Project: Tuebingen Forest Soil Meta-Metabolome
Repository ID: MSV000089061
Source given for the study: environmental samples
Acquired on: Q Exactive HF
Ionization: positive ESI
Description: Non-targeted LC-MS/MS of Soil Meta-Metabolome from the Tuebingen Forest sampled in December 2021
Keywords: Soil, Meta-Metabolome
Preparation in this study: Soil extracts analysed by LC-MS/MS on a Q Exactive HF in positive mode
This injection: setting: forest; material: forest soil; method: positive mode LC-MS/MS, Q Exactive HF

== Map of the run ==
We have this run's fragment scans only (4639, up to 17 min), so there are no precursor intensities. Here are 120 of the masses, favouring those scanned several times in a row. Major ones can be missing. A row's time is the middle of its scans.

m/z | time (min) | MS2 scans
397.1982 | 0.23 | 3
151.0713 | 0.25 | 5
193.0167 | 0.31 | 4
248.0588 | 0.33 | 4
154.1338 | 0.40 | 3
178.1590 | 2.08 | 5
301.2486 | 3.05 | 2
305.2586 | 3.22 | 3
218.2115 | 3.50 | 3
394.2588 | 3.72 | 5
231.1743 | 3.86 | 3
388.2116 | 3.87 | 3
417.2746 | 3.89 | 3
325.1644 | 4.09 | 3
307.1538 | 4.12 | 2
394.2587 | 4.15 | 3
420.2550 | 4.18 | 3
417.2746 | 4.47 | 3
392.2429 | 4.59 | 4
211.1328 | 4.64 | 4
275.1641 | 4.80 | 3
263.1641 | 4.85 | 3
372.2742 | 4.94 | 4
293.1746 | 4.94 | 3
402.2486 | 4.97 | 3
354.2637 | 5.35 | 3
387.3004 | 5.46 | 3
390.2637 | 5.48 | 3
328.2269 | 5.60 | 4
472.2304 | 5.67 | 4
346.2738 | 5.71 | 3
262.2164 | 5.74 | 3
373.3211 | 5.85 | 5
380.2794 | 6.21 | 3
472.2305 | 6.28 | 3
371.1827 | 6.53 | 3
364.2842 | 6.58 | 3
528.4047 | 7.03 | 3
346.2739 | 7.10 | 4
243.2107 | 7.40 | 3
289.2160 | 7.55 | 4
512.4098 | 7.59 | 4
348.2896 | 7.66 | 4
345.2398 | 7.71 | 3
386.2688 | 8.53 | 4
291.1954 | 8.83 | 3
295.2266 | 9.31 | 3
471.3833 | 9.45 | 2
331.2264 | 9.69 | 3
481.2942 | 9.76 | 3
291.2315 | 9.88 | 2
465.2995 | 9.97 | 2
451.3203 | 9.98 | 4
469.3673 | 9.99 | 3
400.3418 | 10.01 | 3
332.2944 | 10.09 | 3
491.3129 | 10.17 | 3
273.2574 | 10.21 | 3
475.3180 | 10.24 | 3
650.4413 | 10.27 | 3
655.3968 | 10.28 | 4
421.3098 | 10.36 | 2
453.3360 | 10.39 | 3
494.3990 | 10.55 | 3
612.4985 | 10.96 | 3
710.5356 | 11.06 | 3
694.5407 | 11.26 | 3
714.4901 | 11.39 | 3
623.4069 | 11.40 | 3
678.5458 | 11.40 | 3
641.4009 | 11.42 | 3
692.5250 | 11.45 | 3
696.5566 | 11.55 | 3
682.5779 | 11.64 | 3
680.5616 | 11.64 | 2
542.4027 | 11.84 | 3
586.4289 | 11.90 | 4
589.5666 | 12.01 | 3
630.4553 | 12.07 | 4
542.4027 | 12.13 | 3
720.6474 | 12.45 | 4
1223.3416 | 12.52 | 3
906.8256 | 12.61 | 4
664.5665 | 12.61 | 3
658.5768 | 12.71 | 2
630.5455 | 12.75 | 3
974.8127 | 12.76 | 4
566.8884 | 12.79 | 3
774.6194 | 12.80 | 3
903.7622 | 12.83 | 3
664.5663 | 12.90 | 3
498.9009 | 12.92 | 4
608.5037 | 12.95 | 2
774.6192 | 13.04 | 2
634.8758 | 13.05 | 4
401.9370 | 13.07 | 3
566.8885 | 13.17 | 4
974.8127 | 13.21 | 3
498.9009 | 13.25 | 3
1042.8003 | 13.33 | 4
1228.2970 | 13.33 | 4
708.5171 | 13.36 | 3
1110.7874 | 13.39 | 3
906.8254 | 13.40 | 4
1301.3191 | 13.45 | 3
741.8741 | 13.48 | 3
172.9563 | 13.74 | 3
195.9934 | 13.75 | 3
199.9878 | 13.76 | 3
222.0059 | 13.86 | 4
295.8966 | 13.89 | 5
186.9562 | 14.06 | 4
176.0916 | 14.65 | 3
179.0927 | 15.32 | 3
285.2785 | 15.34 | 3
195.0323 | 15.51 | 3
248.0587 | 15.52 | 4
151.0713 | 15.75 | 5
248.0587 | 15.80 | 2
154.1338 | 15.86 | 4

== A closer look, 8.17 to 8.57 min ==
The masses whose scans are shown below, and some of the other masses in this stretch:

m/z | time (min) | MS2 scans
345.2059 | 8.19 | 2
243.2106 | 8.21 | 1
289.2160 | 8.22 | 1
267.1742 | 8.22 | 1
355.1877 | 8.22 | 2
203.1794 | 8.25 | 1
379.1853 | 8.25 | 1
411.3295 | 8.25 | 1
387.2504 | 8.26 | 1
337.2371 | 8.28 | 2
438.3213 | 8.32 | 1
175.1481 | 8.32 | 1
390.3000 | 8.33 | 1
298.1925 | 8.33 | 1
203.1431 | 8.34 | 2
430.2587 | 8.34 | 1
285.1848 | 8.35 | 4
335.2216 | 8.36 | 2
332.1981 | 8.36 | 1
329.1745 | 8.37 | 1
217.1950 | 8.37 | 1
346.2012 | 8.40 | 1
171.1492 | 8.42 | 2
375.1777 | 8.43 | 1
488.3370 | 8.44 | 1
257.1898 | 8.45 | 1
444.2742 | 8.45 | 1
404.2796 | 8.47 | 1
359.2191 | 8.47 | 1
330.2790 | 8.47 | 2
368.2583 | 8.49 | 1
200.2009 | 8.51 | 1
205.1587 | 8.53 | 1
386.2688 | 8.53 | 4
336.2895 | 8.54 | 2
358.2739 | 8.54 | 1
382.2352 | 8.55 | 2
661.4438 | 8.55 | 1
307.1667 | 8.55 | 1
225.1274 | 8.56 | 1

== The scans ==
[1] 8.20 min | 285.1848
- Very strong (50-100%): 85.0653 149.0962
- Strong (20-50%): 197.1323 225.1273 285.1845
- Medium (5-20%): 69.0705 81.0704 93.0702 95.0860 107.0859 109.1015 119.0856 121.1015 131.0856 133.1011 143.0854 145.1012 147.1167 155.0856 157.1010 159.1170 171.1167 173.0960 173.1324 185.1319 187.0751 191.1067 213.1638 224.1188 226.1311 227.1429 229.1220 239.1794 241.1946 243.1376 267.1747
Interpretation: Ion formula C19H25O2+; adduct and structure open. Estimated probability 1.00.
Fragment ions: 69.0705 C5H9+; 81.0704 C6H9+; 85.0653 C5H9O+; 93.0702 C7H9+ loss of C12H16O2; 95.0860 C7H11+ loss of C12H14O2; 107.0859 C8H11+ loss of C11H14O2; 109.1015 C8H13+ loss of C11H12O2; 119.0856 C9H11+ loss of C10H14O2; 143.0854 C11H11+ loss of C8H14O2; 149.0962 C10H13O+ loss of C9H12O; 155.0856 C12H11+ loss of C7H14O2; 157.1010 C12H13+ loss of C7H12O2; 171.1167 C13H15+ loss of C6H10O2; 173.0960 C12H13O+ loss of C7H12O; 185.1319 C14H17+ loss of C5H8O2; 187.0751 C12H11O2+ loss of C7H14; 191.1067 C12H15O2+ loss of C7H10; 197.1323 C15H17+ loss of C4H8O2; 213.1638 C16H21+ loss of C3H4O2; 225.1273 C16H17O+ loss of C3H8O; 227.1429 C16H19O+ loss of C3H6O; 229.1220 C15H17O2+ loss of C4H8; 239.1794 C18H23+ loss of CH2O2; 241.1946 C18H25+ loss of CO2; 243.1376 C16H19O2+ loss of C3H6; 267.1747 C19H23O+ loss of H2O; 285.1845 C19H25O2+ (precursor)

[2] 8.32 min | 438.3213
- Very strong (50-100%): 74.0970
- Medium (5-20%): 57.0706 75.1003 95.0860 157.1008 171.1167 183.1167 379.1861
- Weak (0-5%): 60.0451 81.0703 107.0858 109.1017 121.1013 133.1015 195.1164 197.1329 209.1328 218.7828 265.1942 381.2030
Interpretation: Ion formula C25H44NO5+; adduct and structure open. Estimated probability 0.98.
Fragment ions: 57.0706 C4H9+; 95.0860 C7H11+; 107.0858 C8H11+; 157.1008 C12H13+; 171.1167 C13H15+; 183.1167 C14H15+

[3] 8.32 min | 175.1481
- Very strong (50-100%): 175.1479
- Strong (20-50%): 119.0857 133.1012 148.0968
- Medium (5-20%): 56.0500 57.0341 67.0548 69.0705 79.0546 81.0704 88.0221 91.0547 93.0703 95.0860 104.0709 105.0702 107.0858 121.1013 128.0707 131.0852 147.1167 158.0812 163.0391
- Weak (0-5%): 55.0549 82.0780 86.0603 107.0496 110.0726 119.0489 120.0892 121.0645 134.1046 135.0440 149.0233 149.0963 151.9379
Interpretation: Ion formula C13H19+; adduct and structure open. Estimated probability 0.99.
Fragment ions: 55.0549 C4H7+ loss of C9H12; 67.0548 C5H7+ loss of C8H12; 69.0705 C5H9+ loss of C8H10; 79.0546 C6H7+ loss of C7H12; 81.0704 C6H9+ loss of C7H10; 91.0547 C7H7+ loss of C6H12; 93.0703 C7H9+ loss of C6H10; 95.0860 C7H11+ loss of C6H8; 105.0702 C8H9+ loss of C5H10; 107.0858 C8H11+ loss of C5H8; 119.0857 C9H11+ loss of C4H8; 175.1479 C13H19+ (precursor)

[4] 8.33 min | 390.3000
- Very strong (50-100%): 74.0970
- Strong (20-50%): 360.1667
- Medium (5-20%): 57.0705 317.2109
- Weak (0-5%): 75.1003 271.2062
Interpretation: Ion formula C24H40NO3+; adduct and structure open. Estimated probability 0.99.
Fragment ions: 57.0705 C4H9+; 271.2062 C19H27O+ loss of C5H13NO2; 317.2109 C20H29O3+ loss of C4H11N

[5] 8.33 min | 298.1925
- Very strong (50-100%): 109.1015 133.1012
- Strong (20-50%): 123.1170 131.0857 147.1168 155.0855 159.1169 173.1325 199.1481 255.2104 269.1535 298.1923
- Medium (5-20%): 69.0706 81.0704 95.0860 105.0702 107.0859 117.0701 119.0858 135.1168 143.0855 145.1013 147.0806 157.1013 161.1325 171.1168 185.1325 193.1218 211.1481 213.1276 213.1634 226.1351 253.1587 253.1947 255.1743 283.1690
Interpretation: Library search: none. Formula: undetermined. Small ions: 171.1168 C13H15+, 161.1325 C12H17+, 157.1013 C12H13+, 155.0855 C12H11+, 143.0855 C11H11+, 119.0858 C9H11+, 117.0701 C9H9+, 109.1015 C8H13+, 107.0859 C8H11+, 105.0702 C8H9+, 95.0860 C7H11+, 81.0704 C6H9+.

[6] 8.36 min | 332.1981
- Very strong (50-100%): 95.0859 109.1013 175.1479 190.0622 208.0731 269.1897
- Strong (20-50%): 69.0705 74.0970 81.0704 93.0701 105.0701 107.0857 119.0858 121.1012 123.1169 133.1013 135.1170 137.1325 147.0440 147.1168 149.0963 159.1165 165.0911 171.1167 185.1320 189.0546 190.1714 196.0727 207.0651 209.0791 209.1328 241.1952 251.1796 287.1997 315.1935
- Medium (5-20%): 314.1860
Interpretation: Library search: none. Formula: undetermined. Small ions: 171.1167 C13H15+, 149.0963 C10H13O+, 137.1325 C10H17+, 119.0858 C9H11+, 109.1013 C8H13+, 107.0857 C8H11+, 105.0701 C8H9+, 95.0859 C7H11+, 93.0701 C7H9+, 81.0704 C6H9+, 74.0970 C4H12N+.

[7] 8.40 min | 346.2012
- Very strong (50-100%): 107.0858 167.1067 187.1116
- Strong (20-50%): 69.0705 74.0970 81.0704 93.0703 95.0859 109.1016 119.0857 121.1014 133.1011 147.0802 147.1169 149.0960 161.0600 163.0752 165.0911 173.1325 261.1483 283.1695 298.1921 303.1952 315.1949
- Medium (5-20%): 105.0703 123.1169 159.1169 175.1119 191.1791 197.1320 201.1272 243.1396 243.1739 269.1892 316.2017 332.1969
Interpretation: Ion formula C20H28NO4+; adduct and structure open. Estimated probability 1.00.
Fragment ions: 69.0705 C5H9+; 81.0704 C6H9+; 93.0703 C7H9+; 95.0859 C7H11+; 105.0703 C8H9+; 107.0858 C8H11+; 109.1016 C8H13+; 119.0857 C9H11+; 147.0802 C10H11O+ loss of C10H17NO3; 149.0960 C10H13O+ loss of C10H15NO3; 161.0600 C10H9O2+ loss of C10H19NO2; 163.0752 C10H11O2+ loss of C10H17NO2; 165.0911 C10H13O2+ loss of C10H15NO2; 167.1067 C10H15O2+ loss of C10H13NO2; 175.1119 C12H15O+ loss of C8H13NO3; 187.1116 C13H15O+ loss of C7H13NO3; 191.1791 C14H23+ loss of C6H5NO4; 197.1320 C15H17+ loss of C5H11NO4; 201.1272 C14H17O+ loss of C6H11NO3; 243.1739 C17H23O+ loss of C3H5NO3; 261.1483 C16H21O3+ loss of C4H7NO; 283.1695 C19H23O2+ loss of CH5NO2; 303.1952 C19H27O3+ loss of HNCO

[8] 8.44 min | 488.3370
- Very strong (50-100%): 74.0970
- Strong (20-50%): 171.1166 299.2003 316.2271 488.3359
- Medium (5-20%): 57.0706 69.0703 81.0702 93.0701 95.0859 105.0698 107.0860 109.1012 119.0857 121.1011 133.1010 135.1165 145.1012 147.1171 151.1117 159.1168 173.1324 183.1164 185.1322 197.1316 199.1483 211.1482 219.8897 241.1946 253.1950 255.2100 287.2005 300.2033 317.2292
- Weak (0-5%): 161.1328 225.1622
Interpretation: Ion formula probably C29H46NO5+. Estimated probability 0.59.
Fragment ions: 57.0706 C4H9+; 69.0703 C5H9+; 74.0970 C4H12N+; 81.0702 C6H9+; 93.0701 C7H9+; 95.0859 C7H11+; 105.0698 C8H9+; 107.0860 C8H11+; 109.1012 C8H13+; 119.0857 C9H11+; 151.1117 C10H15O+; 161.1328 C12H17+; 171.1166 C13H15+; 183.1164 C14H15+; 185.1322 C14H17+; 199.1483 C15H19+; 211.1482 C16H19+; 241.1946 C18H25+; 253.1950 C19H25+; 287.2005 C19H27O2+; 299.2003 C20H27O2+ loss of C9H19NO3; 316.2271 C20H30NO2+ loss of C9H16O3; 488.3359 C29H46NO5+ (precursor)

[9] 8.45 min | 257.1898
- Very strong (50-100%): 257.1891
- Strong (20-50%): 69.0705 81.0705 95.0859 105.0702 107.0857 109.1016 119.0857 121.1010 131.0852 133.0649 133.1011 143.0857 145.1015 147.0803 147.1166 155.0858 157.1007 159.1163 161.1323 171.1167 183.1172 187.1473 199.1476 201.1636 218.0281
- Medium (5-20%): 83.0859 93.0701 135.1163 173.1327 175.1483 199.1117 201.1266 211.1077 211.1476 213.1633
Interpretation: Ion formula C18H25O+; adduct and structure open. Estimated probability 0.98.
Fragment ions: 69.0705 C5H9+ loss of C13H16O; 81.0705 C6H9+ loss of C12H16O; 83.0859 C6H11+ loss of C12H14O; 93.0701 C7H9+ loss of C11H16O; 95.0859 C7H11+ loss of C11H14O; 105.0702 C8H9+ loss of C10H16O; 107.0857 C8H11+ loss of C10H14O; 109.1016 C8H13+ loss of C10H12O; 119.0857 C9H11+ loss of C9H14O; 133.0649 C9H9O+ loss of C9H16; 143.0857 C11H11+ loss of C7H14O; 147.0803 C10H11O+ loss of C8H14; 155.0858 C12H11+ loss of C6H14O; 157.1007 C12H13+ loss of C6H12O; 161.1323 C12H17+ loss of C6H8O; 171.1167 C13H15+ loss of C5H10O; 175.1483 C13H19+ loss of C5H6O; 183.1172 C14H15+ loss of C4H10O; 199.1117 C14H15O+ loss of C4H10; 199.1476 C15H19+ loss of C3H6O; 201.1636 C15H21+ loss of C3H4O; 211.1476 C16H19+ loss of C2H6O; 213.1633 C16H21+ loss of C2H4O; 257.1891 C18H25O+ (precursor)

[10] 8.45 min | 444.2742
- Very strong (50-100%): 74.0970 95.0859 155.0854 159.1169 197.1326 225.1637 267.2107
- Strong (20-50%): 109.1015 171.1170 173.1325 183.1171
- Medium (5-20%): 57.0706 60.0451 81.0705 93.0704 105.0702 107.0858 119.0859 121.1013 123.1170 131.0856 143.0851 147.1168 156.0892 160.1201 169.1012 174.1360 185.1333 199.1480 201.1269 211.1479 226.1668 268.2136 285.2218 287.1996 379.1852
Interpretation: Ion formula C26H38NO5+; adduct and structure open. Estimated probability 0.92.
Fragment ions: 57.0706 C4H9+; 60.0451 C2H6NO+; 74.0970 C4H12N+; 81.0705 C6H9+; 93.0704 C7H9+; 95.0859 C7H11+; 105.0702 C8H9+; 107.0858 C8H11+; 109.1015 C8H13+; 119.0859 C9H11+; 143.0851 C11H11+; 155.0854 C12H11+; 169.1012 C13H13+; 171.1170 C13H15+; 183.1171 C14H15+; 185.1333 C14H17+; 197.1326 C15H17+; 199.1480 C15H19+; 201.1269 C14H17O+; 211.1479 C16H19+; 225.1637 C17H21+; 267.2107 C20H27+ loss of C6H11NO5; 285.2218 C20H29O+ loss of C6H9NO4

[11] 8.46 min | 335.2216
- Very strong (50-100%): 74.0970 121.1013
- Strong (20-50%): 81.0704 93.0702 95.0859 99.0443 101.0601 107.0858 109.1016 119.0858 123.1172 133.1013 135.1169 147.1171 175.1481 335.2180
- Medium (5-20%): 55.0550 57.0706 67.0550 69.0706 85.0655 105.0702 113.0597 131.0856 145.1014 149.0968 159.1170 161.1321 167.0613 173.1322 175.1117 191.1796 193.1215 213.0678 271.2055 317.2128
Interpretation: C20H31O4+; most likely C20H30O4 as [M+H]+. No structure assigned. Estimated probability 0.84.
Fragment ions: 55.0550 C4H7+; 57.0706 C4H9+; 67.0550 C5H7+; 69.0706 C5H9+; 81.0704 C6H9+; 85.0655 C5H9O+; 93.0702 C7H9+; 95.0859 C7H11+; 99.0443 C5H7O2+; 101.0601 C5H9O2+; 105.0702 C8H9+; 107.0858 C8H11+; 109.1016 C8H13+; 113.0597 C6H9O2+; 119.0858 C9H11+; 149.0968 C10H13O+ loss of C10H18O3; 161.1321 C12H17+ loss of C8H14O4; 175.1117 C12H15O+ loss of C8H16O3; 175.1481 C13H19+ loss of C7H12O4; 191.1796 C14H23+ loss of C6H8O4; 271.2055 C19H27O+ loss of CH2O2 + H2O

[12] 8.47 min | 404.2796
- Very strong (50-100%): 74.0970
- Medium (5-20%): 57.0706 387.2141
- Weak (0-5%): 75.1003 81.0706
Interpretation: Ion formula probably C24H38NO4+. This ion alone may not settle the call. Estimated probability 0.76.
Fragment ions: 57.0706 C4H9+; 74.0970 C4H12N+

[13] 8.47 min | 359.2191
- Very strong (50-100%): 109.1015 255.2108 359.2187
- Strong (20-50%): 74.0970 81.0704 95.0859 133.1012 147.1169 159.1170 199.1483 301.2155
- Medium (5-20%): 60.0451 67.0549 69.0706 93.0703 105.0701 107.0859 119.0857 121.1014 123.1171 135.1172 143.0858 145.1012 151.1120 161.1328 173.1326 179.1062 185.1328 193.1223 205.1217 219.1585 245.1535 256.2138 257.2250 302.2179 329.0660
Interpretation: C20H32NaO4+; most likely C20H32O4 as [M+Na]+. No structure assigned. This ion alone may not settle the call. Estimated probability 0.90.
Fragment ions: 67.0549 C5H7+; 69.0706 C5H9+; 81.0704 C6H9+; 93.0703 C7H9+; 95.0859 C7H11+; 105.0701 C8H9+; 107.0859 C8H11+; 109.1015 C8H13+; 119.0857 C9H11+; 143.0858 C11H11+; 151.1120 C10H15O+; 161.1328 C12H17+ loss of C8H15NaO4; 179.1062 C11H15O2+ loss of C9H17NaO2; 185.1328 C14H17+; 193.1223 C12H17O2+ loss of C8H15NaO2; 199.1483 C15H19+; 205.1217 C13H17O2+ loss of C7H15NaO2; 219.1585 C11H23O4+ loss of C9H9Na; 245.1535 C16H21O2+; 255.2108 C19H27+; 359.2187 C20H32NaO4+ (precursor)

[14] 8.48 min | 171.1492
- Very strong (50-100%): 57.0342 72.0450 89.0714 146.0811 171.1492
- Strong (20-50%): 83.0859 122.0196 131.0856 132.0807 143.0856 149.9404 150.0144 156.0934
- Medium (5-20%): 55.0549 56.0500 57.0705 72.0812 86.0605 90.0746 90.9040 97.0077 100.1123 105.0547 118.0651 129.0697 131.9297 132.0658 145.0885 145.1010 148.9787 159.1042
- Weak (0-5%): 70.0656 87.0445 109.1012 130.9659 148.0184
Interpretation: C9H19N2O+; most likely C9H18N2O as [M+H]+. No structure assigned.

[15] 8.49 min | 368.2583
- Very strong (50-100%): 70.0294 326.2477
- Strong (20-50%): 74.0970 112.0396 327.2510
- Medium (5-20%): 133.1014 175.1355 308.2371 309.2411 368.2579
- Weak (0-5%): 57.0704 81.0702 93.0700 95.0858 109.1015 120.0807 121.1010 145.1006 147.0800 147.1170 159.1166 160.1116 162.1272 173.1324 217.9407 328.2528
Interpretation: Ion formula probably C24H34NO2+. This ion alone may not settle the call. Estimated probability 0.81.
Fragment ions: 70.0294 C3H4NO+; 74.0970 C4H12N+; 109.1015 C8H13+; 112.0396 C5H6NO2+; 162.1272 C11H16N+; 175.1355 C12H17N+•; 308.2371 C22H30N+ loss of C2H4O2; 326.2477 C22H32NO+ loss of C2H2O; 368.2579 C24H34NO2+ (precursor)

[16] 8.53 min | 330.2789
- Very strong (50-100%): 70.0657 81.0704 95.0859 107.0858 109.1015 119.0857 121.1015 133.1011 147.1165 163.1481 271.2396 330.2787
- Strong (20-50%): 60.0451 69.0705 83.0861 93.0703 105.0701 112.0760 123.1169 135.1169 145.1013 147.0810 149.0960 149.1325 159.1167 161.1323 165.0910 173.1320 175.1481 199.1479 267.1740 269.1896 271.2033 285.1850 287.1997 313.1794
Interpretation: Ion formula C22H36NO+; adduct and structure open. Estimated probability 0.97.
Fragment ions: 60.0451 C2H6NO+; 69.0705 C5H9+; 70.0657 C4H8N+; 81.0704 C6H9+; 83.0861 C6H11+; 93.0703 C7H9+; 95.0859 C7H11+; 105.0701 C8H9+; 107.0858 C8H11+; 109.1015 C8H13+; 112.0760 C6H10NO+; 119.0857 C9H11+; 147.0810 C10H11O+ loss of C12H25N; 149.0960 C10H13O+ loss of C12H23N; 149.1325 C11H17+ loss of C11H19NO; 161.1323 C12H17+ loss of C10H19NO; 163.1481 C12H19+ loss of C10H17NO; 175.1481 C13H19+ loss of C9H17NO; 199.1479 C15H19+ loss of C7H17NO; 330.2787 C22H36NO+ (precursor)

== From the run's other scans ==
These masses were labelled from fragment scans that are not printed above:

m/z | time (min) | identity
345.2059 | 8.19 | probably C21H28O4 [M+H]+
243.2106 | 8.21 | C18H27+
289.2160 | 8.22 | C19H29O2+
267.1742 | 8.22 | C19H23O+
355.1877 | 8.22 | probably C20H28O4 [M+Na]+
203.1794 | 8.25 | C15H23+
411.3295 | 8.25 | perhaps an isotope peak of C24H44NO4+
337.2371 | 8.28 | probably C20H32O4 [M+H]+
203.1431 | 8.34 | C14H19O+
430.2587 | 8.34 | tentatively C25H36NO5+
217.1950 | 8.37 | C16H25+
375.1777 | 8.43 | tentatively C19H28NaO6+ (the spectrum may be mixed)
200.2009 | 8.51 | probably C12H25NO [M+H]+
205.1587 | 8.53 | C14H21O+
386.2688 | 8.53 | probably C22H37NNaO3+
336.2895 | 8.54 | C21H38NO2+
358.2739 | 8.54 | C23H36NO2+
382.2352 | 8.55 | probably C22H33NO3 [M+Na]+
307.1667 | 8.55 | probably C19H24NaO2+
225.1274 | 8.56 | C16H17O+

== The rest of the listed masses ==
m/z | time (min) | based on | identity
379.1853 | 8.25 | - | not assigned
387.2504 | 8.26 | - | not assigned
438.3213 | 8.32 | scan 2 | C25H44NO5+
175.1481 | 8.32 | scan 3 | C13H19+
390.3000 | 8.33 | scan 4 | C24H40NO3+
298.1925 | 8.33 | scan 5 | not assigned
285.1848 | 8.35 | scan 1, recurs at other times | C19H25O2+ (perhaps background, or a peak's tail)
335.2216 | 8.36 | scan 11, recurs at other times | probably C20H30O4 [M+H]+ (perhaps background, or a peak's tail)
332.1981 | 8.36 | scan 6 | not assigned
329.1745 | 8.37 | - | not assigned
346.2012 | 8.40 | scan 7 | C20H28NO4+
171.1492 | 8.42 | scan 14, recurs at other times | probably C9H18N2O [M+H]+ (perhaps background, or a peak's tail)
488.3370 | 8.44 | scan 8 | tentatively C29H46NO5+
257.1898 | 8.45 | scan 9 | C18H25O+
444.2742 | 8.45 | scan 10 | C26H38NO5+
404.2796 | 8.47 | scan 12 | tentatively C24H38NO4+
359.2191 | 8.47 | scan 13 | probably C20H32O4 [M+Na]+
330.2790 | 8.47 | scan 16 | C22H36NO+
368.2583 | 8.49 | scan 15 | tentatively C24H34NO2+
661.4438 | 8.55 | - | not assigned